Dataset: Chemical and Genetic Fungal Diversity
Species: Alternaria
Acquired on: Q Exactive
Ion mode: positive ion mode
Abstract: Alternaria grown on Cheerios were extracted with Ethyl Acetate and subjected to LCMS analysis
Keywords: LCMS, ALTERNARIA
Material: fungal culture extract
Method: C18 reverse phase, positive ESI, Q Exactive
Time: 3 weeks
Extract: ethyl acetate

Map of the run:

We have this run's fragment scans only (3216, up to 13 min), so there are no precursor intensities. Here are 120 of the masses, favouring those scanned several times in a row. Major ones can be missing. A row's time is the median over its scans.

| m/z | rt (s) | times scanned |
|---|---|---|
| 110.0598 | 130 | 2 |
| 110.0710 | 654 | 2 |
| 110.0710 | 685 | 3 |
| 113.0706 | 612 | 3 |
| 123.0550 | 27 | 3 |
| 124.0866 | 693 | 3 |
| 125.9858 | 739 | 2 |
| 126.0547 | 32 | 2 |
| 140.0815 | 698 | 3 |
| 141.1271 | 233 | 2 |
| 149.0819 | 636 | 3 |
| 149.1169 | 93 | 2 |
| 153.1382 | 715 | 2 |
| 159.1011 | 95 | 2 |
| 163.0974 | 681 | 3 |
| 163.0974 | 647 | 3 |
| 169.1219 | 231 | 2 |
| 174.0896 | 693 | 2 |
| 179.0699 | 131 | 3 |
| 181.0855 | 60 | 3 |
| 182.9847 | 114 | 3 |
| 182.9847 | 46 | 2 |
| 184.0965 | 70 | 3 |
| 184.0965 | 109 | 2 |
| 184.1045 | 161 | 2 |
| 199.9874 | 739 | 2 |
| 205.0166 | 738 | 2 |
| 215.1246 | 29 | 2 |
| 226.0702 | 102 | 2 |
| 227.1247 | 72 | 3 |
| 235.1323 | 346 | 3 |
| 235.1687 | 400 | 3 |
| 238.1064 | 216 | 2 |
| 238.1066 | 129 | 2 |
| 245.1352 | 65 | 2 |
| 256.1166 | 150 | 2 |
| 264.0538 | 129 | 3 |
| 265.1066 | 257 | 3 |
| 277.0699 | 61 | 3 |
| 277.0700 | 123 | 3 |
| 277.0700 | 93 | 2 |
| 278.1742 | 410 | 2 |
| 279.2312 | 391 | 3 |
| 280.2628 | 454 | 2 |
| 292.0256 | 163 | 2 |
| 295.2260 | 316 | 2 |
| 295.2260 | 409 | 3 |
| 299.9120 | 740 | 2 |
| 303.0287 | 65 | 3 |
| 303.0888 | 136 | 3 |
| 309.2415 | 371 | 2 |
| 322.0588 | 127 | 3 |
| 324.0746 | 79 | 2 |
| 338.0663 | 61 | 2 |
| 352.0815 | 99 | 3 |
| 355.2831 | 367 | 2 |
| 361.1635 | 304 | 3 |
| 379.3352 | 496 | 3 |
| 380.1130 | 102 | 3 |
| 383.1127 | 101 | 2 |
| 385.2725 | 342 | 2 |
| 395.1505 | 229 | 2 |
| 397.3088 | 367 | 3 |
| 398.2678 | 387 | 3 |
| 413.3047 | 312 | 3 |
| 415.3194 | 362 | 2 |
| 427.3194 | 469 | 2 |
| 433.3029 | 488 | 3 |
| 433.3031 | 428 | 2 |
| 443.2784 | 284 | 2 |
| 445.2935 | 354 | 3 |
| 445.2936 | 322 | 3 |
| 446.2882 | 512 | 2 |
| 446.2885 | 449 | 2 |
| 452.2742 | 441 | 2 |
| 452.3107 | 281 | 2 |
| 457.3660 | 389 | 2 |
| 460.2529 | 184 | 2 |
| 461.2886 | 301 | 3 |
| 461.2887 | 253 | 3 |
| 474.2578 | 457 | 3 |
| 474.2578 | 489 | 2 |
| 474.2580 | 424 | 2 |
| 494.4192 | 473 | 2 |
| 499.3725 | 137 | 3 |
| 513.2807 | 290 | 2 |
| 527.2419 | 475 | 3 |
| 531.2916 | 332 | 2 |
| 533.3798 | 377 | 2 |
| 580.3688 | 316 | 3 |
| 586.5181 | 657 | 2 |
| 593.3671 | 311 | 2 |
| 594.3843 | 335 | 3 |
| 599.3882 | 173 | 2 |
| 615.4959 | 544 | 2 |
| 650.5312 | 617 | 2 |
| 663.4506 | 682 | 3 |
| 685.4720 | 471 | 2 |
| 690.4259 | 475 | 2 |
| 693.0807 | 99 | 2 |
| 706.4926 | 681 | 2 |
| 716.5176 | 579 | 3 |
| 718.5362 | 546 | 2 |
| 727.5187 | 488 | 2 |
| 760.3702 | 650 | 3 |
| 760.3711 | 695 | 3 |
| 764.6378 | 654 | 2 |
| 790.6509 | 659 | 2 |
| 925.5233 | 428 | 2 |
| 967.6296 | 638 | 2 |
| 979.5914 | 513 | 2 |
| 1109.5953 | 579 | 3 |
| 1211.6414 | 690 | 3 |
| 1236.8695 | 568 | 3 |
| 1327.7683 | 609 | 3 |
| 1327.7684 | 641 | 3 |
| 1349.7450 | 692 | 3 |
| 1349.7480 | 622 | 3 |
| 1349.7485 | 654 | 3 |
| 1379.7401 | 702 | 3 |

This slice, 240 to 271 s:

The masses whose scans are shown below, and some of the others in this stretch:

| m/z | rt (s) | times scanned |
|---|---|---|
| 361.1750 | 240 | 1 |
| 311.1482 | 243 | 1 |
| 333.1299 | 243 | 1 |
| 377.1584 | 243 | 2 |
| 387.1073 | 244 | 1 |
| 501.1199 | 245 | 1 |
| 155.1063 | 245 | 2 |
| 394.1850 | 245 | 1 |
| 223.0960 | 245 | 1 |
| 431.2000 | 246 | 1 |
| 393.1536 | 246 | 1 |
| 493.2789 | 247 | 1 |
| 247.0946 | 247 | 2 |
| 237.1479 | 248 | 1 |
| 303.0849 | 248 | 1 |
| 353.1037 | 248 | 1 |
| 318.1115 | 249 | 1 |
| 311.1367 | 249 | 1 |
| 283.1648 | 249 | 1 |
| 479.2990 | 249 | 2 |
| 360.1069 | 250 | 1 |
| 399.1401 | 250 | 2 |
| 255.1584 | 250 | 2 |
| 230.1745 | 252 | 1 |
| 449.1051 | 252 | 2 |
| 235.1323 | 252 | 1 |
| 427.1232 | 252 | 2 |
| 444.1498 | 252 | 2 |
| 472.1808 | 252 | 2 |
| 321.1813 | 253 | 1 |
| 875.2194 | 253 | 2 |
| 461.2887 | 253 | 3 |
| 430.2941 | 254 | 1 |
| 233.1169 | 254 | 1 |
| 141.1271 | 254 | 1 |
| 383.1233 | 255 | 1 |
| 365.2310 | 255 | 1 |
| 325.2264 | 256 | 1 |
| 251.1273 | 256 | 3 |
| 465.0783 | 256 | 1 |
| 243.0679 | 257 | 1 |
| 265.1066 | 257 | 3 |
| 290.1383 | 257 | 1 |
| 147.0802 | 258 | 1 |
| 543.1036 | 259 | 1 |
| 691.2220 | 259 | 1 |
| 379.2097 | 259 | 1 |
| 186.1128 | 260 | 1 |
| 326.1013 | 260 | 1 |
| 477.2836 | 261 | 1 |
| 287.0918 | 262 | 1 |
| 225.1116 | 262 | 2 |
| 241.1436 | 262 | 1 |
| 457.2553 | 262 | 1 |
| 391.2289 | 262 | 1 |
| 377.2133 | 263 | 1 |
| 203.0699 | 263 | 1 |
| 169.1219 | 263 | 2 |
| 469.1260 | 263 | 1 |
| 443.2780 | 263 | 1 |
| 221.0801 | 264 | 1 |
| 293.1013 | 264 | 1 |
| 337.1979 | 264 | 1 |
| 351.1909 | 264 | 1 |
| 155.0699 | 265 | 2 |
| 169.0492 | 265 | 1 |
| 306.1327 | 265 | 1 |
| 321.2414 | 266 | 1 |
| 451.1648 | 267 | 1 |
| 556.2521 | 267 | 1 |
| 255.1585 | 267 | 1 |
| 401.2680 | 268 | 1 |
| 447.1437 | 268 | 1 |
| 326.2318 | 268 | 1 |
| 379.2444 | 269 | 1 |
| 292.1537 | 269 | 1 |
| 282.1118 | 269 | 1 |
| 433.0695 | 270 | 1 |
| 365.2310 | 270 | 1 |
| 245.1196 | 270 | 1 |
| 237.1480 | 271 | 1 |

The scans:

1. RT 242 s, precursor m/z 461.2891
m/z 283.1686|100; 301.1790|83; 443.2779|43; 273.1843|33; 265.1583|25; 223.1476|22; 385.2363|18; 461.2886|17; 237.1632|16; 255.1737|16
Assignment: The ion is C27H41O6+.
Peak assignments: 223.1476 C17H19+; 237.1632 C18H21+; 255.1737 C18H23O+; 273.1843 C18H25O2+; 283.1686 C19H23O2+; 301.1790 C19H25O3+; 385.2363 C24H33O4+ (loss of C3H8O2); 443.2779 C27H39O5+ (loss of H2O); 461.2886 precursor

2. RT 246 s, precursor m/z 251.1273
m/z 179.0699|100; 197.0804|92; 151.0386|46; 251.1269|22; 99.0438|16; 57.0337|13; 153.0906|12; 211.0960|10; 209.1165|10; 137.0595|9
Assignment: Likely formula C14H18O4 ([M+H]+, ion C14H19O4+).
Peak assignments: 57.0337 C3H5O+; 99.0438 C5H7O2+; 137.0595 C8H9O2+; 151.0386 C8H7O3+; 153.0906 C9H13O2+ (loss of C5H6O2); 179.0699 C10H11O3+ (loss of C4H8O); 197.0804 C10H13O4+ (loss of C4H6); 209.1165 C12H17O3+ (loss of C2H2O); 211.0960 C11H15O4+ (loss of C3H4); 251.1269 precursor

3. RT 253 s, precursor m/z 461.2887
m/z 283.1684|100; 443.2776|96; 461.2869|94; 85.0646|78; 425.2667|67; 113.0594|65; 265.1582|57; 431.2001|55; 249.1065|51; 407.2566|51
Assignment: The ion is C27H41O6+.
Peak assignments: 85.0646 C5H9O+; 113.0594 C6H9O2+; 283.1684 C19H23O2+; 407.2566 C27H35O3+ (loss of 3 H2O); 425.2667 C27H37O4+ (loss of 2 H2O); 443.2776 C27H39O5+ (loss of H2O); 461.2869 precursor

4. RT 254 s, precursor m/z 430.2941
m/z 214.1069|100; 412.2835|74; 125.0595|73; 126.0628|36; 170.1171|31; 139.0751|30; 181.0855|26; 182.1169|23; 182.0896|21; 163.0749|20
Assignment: The ion is C26H40NO4+.
Peak assignments: 125.0595 C7H9O2+; 139.0751 C8H11O2+; 163.0749 C10H11O2+; 170.1171 C9H16NO2+; 181.0855 C10H13O3+; 182.1169 C10H16NO2+; 214.1069 C10H16NO4+; 412.2835 C26H38NO3+ (loss of H2O)

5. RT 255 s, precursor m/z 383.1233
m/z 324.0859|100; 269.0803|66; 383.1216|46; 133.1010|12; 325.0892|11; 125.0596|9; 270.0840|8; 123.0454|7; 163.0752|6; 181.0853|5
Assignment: By mass alone: 133.1010 C10H13+, 125.0596 C7H9O2+. Ranked ion formulas (unconfirmed): C20H19N2O6+, score 0.26. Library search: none.

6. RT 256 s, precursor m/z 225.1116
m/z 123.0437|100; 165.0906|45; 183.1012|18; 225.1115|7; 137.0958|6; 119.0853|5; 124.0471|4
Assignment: Likely formula C12H16O4 ([M+H]+, ion C12H17O4+).
Peak assignments: 119.0853 C9H11+; 123.0437 C7H7O2+; 137.0958 C9H13O+ (loss of C3H4O3); 165.0906 C10H13O2+ (loss of C2H4O2); 183.1012 C10H15O3+ (loss of C2H2O); 225.1115 precursor

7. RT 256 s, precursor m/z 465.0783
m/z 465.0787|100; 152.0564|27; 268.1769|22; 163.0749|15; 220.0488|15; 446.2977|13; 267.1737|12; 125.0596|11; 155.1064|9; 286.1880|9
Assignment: By mass alone: 155.1064 C9H15O2+, 125.0596 C7H9O2+. Formula: undetermined. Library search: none.

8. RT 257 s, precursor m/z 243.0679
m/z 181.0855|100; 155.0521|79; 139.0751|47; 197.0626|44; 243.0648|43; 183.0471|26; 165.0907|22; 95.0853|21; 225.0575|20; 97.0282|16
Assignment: Level 4: C11H14O4S | [M+H]+.
Peak assignments: 95.0853 C7H11+; 97.0282 C5H5O2+; 139.0751 C8H11O2+; 155.0521 C8H11OS+ (loss of C3H4O3); 165.0907 C10H13O2+ (loss of CH2O2S); 181.0855 C10H13O3+ (loss of CH2OS); 183.0471 C9H11O2S+ (loss of C2H4O2); 197.0626 C10H13O2S+ (loss of CH2O2); 225.0575 C11H13O3S+ (loss of H2O)

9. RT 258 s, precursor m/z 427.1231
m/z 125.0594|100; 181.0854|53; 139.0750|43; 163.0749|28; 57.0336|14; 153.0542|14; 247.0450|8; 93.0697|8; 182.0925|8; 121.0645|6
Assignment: Tentative composition C20H27O6S2+. This ion alone may not settle the call.
Peak assignments: 57.0336 C3H5O+; 93.0697 C7H9+; 121.0645 C8H9O+; 125.0594 C7H9O2+; 139.0750 C8H11O2+; 153.0542 C8H9O3+; 163.0749 C10H11O2+; 181.0854 C10H13O3+; 247.0450 C10H15O3S2+

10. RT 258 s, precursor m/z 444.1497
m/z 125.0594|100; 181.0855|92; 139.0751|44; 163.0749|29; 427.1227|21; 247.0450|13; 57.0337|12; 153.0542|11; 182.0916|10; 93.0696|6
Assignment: Tentative composition C20H30NO6S2+. This ion alone may not settle the call.
Peak assignments: 57.0337 C3H5O+; 93.0696 C7H9+; 125.0594 C7H9O2+; 139.0751 C8H11O2+; 153.0542 C8H9O3+; 163.0749 C10H11O2+; 181.0855 C10H13O3+; 247.0450 C10H15O3S2+; 427.1227 C20H27O6S2+ (loss of NH3)

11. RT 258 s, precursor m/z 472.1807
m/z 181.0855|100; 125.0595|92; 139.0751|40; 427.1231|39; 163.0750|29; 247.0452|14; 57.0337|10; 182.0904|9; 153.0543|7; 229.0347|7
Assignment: Precursor loses C2H7N to 427.1231. By mass alone: 153.0543 C8H9O3+, 139.0751 C8H11O2+, 125.0595 C7H9O2+, 57.0337 C3H5O+. Formula: undetermined. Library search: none.

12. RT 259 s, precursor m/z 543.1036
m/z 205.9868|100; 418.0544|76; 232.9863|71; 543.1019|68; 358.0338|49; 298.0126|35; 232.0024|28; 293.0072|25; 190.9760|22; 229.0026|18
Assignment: Formula: undetermined. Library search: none.

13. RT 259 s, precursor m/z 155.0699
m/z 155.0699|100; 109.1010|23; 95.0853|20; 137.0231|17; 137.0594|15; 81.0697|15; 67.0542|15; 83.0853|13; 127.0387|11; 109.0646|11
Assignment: The ion is C8H11O3+.
Peak assignments: 67.0542 C5H7+ (loss of C3H4O3); 81.0697 C6H9+ (loss of C2H2O3); 83.0853 C6H11+ (loss of C2O3); 109.0646 C7H9O+ (loss of CH2O2); 127.0387 C6H7O3+ (loss of C2H4); 137.0594 C8H9O2+ (loss of H2O); 155.0699 precursor

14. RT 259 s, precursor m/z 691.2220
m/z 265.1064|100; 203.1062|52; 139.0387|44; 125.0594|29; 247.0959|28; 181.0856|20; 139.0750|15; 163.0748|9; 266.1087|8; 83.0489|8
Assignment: Ranked ion formulas (unconfirmed): C33H39O16+, score 0.88. The first would be C33H38O16 as [M+H]+. If C33H39O16+: peaks explained: 265.1064 C14H17O5+, 247.0959 C14H15O4+, 203.1062 C13H15O2+, 181.0856 C10H13O3+, 163.0748 C10H11O2+, 139.0750 C8H11O2+, 139.0387 C7H7O3+, 125.0594 C7H9O2+, 83.0489 C5H7O+. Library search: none.

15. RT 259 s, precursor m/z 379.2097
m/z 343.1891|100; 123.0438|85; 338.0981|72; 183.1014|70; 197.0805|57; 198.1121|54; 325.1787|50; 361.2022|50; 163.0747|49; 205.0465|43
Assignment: Tentative composition C21H31O6+.
Peak assignments: 123.0438 C7H7O2+; 163.0747 C10H11O2+; 183.1014 C10H15O3+; 197.0805 C10H13O4+; 325.1787 C21H25O3+ (loss of 3 H2O); 343.1891 C21H27O4+ (loss of 2 H2O)

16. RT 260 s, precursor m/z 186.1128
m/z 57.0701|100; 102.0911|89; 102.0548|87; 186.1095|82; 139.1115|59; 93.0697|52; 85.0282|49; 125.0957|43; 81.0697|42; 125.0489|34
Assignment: Likely formula C9H15NO3 ([M+H]+, ion C9H16NO3+).
Chance of each structure for C9H15NO3 [M+H]+: CC(=O)CC(=O)NC(=O)CC(C)C (in silico) (7%); 2-methyl-N-(3-oxobutanoyl)butanamide, CCC(C)C(=O)NC(=O)CC(C)=O (6%); N-(3-oxobutanoyl)pentanamide, CCCCC(=O)NC(=O)CC(C)=O (4%); not listed (83%)
Peak assignments: 57.0701 C4H9+; 81.0697 C6H9+; 85.0282 C4H5O2+; 93.0697 C7H9+ (loss of C2H7NO3); 102.0548 C4H8NO2+ (loss of C5H8O); 102.0911 C5H12NO+ (loss of C4H4O2); 125.0957 C8H13O+ (loss of CH3NO2)

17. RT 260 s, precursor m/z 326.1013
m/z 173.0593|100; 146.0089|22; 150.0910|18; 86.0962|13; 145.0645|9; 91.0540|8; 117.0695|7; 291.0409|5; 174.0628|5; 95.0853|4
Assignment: Tentatively Avenanthramide O, O=C(C=CC=Cc1ccc(O)cc1)Nc1ccc(O)cc1C(=O)O (C18H15NO5, [M+H]+).
Chance of each structure for C18H15NO5 [M+H]+: Avenanthramide O, O=C(C=CC=Cc1ccc(O)cc1)Nc1ccc(O)cc1C(=O)O (63%); not listed (37%)
Peak assignments: 91.0540 C7H7+; 117.0695 C9H9+; 145.0645 C10H9O+; 146.0089 C4H4NO5+; 173.0593 C11H9O2+

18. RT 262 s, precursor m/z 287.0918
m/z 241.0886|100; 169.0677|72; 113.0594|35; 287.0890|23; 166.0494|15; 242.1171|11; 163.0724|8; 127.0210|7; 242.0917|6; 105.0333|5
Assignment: Tentative composition C16H15O5+. A better scan would help confirm this.

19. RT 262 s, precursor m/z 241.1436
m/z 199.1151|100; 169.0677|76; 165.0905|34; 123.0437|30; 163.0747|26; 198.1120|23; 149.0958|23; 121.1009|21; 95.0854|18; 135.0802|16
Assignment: Tentative composition C13H21O4+. A better scan would help confirm this.
Peak assignments: 95.0854 C7H11+; 121.1009 C9H13+; 123.0437 C7H7O2+; 135.0802 C9H11O+; 149.0958 C10H13O+ (loss of C3H8O3); 163.0747 C10H11O2+; 165.0905 C10H13O2+ (loss of C3H8O2)

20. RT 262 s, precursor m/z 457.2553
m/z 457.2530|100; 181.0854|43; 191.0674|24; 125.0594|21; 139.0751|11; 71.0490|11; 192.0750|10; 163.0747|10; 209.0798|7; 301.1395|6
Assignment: Likely formula C25H38O6 ([M+Na]+, ion C25H38NaO6+). A better scan would help confirm this.
Peak assignments: 71.0490 C4H7O+; 125.0594 C7H9O2+; 139.0751 C8H11O2+; 163.0747 C10H11O2+; 181.0854 C10H13O3+; 191.0674 C9H12NaO3+; 209.0798 C11H13O4+; 301.1395 C16H22NaO4+; 457.2530 precursor

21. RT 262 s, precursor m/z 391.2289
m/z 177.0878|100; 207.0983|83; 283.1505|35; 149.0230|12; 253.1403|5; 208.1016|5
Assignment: Neutral formula C15H30N6O6 ([M+H]+); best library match Hexa(methoxymethyl)melamine, SMILES COCN(COC)c1nc(N(COC)COC)nc(N(COC)COC)n1.
Peak assignments: 177.0878 C7H9N6+; 207.0983 C8H11N6O+

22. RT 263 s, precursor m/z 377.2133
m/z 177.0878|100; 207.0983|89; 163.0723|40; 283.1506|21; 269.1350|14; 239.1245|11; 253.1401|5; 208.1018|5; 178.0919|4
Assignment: C14H28N6O6, [M+H]+, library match (level 2). SMILES COCN(CO)c1nc(N(COC)COC)nc(N(COC)COC)n1 A positional isomer or stereoisomer could give the same spectrum.
Peak assignments: 163.0723 C6H7N6+; 177.0878 C7H9N6+; 207.0983 C8H11N6O+; 283.1506 C11H19N6O3+

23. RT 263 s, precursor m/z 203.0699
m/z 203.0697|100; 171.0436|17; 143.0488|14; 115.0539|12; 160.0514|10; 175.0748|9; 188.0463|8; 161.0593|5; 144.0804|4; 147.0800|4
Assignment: The ion is C12H11O3+.
Peak assignments: 115.0539 C9H7+ (loss of C3H4O3); 143.0488 C10H7O+ (loss of C2H4O2); 147.0800 C10H11O+ (loss of C2O2); 160.0514 C10H8O2+•; 161.0593 C10H9O2+ (loss of C2H2O); 171.0436 C11H7O2+ (loss of CH4O); 175.0748 C11H11O2+ (loss of CO); 188.0463 C11H8O3+•; 203.0697 precursor

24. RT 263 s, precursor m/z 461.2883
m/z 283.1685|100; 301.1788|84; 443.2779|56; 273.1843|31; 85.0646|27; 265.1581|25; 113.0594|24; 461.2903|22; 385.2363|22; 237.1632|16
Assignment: The ion is C27H41O6+.
Peak assignments: 85.0646 C5H9O+; 113.0594 C6H9O2+; 237.1632 C18H21+; 273.1843 C18H25O2+; 283.1685 C19H23O2+; 301.1788 C19H25O3+; 385.2363 C24H33O4+ (loss of C3H8O2); 443.2779 C27H39O5+ (loss of H2O); 461.2903 precursor

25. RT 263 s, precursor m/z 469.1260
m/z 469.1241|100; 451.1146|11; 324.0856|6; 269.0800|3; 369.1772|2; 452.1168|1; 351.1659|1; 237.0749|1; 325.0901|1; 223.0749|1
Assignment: Precursor loses H2O to 451.1146. Ranked ion formulas (unconfirmed): C20H25N2O9S+, score 0.85. The first would be C20H24N2O9S as [M+H]+. If C20H25N2O9S+: peaks explained: 451.1146 C20H23N2O8S+, 324.0856 C18H14NO5+, 237.0749 C12H13O5+. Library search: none.

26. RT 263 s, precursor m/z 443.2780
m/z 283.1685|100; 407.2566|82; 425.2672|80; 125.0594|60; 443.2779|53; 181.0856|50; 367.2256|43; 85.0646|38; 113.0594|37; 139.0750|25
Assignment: The ion is C27H39O5+.
Peak assignments: 85.0646 C5H9O+; 113.0594 C6H9O2+; 125.0594 C7H9O2+; 139.0750 C8H11O2+; 181.0856 C10H13O3+; 283.1685 C19H23O2+; 367.2256 C24H31O3+ (loss of C3H8O2); 407.2566 C27H35O3+ (loss of 2 H2O); 425.2672 C27H37O4+ (loss of H2O); 443.2779 precursor

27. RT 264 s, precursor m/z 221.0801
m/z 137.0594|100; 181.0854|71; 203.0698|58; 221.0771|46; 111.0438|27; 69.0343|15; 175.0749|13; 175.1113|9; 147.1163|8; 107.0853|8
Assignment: The ion is C12H13O4+.
Peak assignments: 69.0343 C4H5O+; 107.0853 C8H11+; 111.0438 C6H7O2+; 137.0594 C8H9O2+ (loss of C4H4O2); 175.0749 C11H11O2+ (loss of CH2O2); 203.0698 C12H11O3+ (loss of H2O)

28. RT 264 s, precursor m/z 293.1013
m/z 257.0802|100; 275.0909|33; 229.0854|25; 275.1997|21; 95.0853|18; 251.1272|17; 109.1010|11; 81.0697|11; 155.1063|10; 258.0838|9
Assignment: Tentatively Altenuene, COc1cc(O)c2c(c1)C1=CC(O)C(O)CC1(C)OC2=O or a related isomer (C15H16O6, [M+H]+).
Chance of each structure for C15H16O6 [M+H]+: Altenuene, COc1cc(O)c2c(c1)C1=CC(O)C(O)CC1(C)OC2=O (47%); not listed (53%)
Peak assignments: 81.0697 C6H9+; 95.0853 C7H11+; 109.1010 C8H13+; 229.0854 C14H13O3+ (loss of CH2O2 + H2O); 257.0802 C15H13O4+ (loss of 2 H2O); 275.0909 C15H15O5+ (loss of H2O)

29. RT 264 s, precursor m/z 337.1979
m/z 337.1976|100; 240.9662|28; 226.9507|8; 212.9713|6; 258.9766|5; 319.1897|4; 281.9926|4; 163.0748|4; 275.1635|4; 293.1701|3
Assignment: Tentative composition C15H25N6O3+. A better scan would help confirm this.

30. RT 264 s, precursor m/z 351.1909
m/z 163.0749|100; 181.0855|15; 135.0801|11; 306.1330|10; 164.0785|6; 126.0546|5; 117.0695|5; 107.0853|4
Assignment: Precursor loses C2H7N to 306.1330. By mass alone: 135.0801 C9H11O+, 126.0546 C6H8NO2+, 117.0695 C9H9+. Ranked ion formulas (unconfirmed): C18H27N2O5+, score 0.21. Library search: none.

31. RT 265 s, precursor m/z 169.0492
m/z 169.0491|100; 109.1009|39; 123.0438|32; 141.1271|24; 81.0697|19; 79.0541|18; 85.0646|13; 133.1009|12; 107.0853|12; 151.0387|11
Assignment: Likely formula C8H8O4 ([M+H]+, ion C8H9O4+).
Chance of each structure for C8H8O4 [M+H]+: Norcantharidin, O=C1OC(=O)C2C3CCC(O3)C12 (13%); not listed (87%)
Peak assignments: 79.0541 C6H7+ (loss of C2H2O4); 81.0697 C6H9+ (loss of C2O4); 85.0646 C5H9O+ (loss of C3O3); 123.0438 C7H7O2+ (loss of CH2O2); 151.0387 C8H7O3+ (loss of H2O); 169.0491 precursor

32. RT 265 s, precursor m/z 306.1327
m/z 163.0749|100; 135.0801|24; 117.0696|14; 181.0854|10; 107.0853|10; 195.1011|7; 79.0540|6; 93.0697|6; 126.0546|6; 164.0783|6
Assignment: The ion is C16H20NO5+.
Peak assignments: 79.0540 C6H7+; 93.0697 C7H9+; 107.0853 C8H11+; 117.0696 C9H9+; 126.0546 C6H8NO2+; 135.0801 C9H11O+; 163.0749 C10H11O2+; 181.0854 C10H13O3+; 195.1011 C11H15O3+

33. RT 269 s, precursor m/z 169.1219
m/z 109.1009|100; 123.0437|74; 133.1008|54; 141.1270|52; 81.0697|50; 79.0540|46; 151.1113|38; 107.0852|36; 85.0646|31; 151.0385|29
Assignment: Likely formula C10H16O2 ([M+H]+, ion C10H17O2+).
Peak assignments: 79.0540 C6H7+ (loss of C4H10O2); 81.0697 C6H9+ (loss of C4H8O2); 85.0646 C5H9O+ (loss of C5H8O); 107.0852 C8H11+ (loss of C2H6O2); 109.1009 C8H13+ (loss of C2H4O2); 133.1008 C10H13+ (loss of 2 H2O); 141.1270 C9H17O+ (loss of CO); 151.1113 C10H15O+ (loss of H2O)

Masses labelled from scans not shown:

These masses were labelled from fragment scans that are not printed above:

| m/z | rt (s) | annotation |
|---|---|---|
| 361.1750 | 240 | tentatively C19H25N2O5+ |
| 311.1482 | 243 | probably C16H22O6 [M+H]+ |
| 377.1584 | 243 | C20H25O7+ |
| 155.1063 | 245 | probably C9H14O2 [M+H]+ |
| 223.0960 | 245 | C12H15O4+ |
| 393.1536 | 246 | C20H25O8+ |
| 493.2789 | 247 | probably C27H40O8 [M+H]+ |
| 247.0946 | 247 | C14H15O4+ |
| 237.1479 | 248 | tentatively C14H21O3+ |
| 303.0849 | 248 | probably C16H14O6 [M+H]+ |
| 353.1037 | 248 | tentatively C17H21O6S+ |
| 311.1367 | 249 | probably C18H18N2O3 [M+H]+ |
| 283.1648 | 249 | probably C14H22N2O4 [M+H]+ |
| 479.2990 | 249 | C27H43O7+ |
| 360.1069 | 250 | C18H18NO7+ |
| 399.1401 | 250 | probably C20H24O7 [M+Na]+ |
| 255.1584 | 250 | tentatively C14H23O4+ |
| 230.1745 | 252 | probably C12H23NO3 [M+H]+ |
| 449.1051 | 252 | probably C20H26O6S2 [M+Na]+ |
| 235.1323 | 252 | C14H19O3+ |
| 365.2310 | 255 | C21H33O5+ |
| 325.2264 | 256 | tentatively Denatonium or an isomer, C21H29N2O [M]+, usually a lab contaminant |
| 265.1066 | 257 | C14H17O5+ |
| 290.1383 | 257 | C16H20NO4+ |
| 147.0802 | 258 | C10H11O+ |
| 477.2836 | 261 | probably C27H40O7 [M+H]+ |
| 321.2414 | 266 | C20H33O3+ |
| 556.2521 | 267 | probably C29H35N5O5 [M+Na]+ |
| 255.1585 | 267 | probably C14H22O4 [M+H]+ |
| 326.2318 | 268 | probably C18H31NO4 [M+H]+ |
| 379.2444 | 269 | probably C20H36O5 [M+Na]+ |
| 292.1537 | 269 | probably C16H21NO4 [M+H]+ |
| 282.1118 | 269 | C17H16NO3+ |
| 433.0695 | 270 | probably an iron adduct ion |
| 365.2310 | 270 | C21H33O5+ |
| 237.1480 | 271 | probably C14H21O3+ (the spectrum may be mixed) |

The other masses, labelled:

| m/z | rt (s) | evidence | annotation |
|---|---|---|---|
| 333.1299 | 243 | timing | probably [M+Na]+ of the molecule that gives 311.1482 (C16H22O6) |
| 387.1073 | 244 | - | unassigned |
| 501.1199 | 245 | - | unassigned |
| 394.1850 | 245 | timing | probably [M+NH4]+ of the molecule that gives 399.1401 (C20H24O7) |
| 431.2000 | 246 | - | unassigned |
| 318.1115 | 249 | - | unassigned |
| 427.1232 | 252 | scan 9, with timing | probably [M+H]+ of the molecule that gives 449.1051 (C20H26O6S2) |
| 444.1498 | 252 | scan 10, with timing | probably [M+NH4]+ of the molecule that gives 449.1051 (C20H26O6S2) |
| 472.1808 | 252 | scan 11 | unassigned |
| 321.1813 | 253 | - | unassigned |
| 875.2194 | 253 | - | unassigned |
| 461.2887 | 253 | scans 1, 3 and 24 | C27H41O6+ |
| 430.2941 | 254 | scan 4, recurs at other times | C26H40NO4+ (perhaps background, or a peak's tail) |
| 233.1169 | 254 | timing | probably [M+H-H2O]+ of the molecule that gives 251.1273 (C14H18O4) |
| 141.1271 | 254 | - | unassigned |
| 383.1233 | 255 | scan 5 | unassigned |
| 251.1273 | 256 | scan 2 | probably C14H18O4 [M+H]+ |
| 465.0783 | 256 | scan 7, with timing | probably [M+K]+ of the molecule that gives 449.1051 (C20H26O6S2) |
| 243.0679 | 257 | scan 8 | probably C11H14O4S [M+H]+ |
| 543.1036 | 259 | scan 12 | unassigned |
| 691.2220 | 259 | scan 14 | unassigned |
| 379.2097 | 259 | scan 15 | tentatively C21H31O6+ |
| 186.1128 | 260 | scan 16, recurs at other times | probably C9H15NO3 [M+H]+ (perhaps background, or a peak's tail) |
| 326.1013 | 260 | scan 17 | tentatively Avenanthramide O, C18H15NO5 [M+H]+ |
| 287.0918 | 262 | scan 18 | tentatively C16H15O5+ |
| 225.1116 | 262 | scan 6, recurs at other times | probably C12H16O4 [M+H]+ (perhaps background, or a peak's tail) |
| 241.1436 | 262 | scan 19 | tentatively C13H21O4+ |
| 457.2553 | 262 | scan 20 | probably C25H38O6 [M+Na]+ |
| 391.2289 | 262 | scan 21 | putatively Hexa(methoxymethyl)melamine, C15H30N6O6 [M+H]+, usually a lab contaminant |
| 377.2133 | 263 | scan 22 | putatively COCN(CO)c1nc(N(COC)COC)nc(N(COC)COC)n1, C14H28N6O6 [M+H]+, usually a lab contaminant |
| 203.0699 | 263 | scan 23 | C12H11O3+ |
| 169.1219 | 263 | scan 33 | probably C10H16O2 [M+H]+ |
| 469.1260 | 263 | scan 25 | unassigned |
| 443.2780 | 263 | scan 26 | C27H39O5+ |
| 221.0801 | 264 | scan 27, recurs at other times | C12H13O4+ (perhaps background, or a peak's tail) |
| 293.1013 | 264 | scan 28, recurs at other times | tentatively Altenuene or an isomer, C15H16O6 [M+H]+ (perhaps background, or a peak's tail) |
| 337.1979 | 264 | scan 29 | tentatively C15H25N6O3+ |
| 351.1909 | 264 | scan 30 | unassigned |
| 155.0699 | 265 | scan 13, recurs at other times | C8H11O3+ (perhaps background, or a peak's tail) |
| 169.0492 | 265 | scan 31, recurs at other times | probably C8H8O4 [M+H]+ (perhaps background, or a peak's tail) |
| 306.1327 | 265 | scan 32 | C16H20NO5+ |
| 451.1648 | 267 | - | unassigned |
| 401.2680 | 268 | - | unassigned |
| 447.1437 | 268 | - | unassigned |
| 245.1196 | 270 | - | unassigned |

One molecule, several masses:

- At 243 s, 2 masses probably come from one molecule, C16H22O6: 311.1482 [M+H]+ and 333.1299 [M+Na]+.
- At 250 s, 2 masses probably come from one molecule, C20H24O7: 399.1401 [M+Na]+ and 394.1850 [M+NH4]+.
- At 252 s, 4 masses probably come from one molecule, C20H26O6S2: 449.1051 [M+Na]+, 427.1232 [M+H]+, 444.1498 [M+NH4]+ and 465.0783 [M+K]+.
- At 256 s, 2 masses probably come from one molecule, C14H18O4: 251.1273 [M+H]+ and 233.1169 [M+H-H2O]+.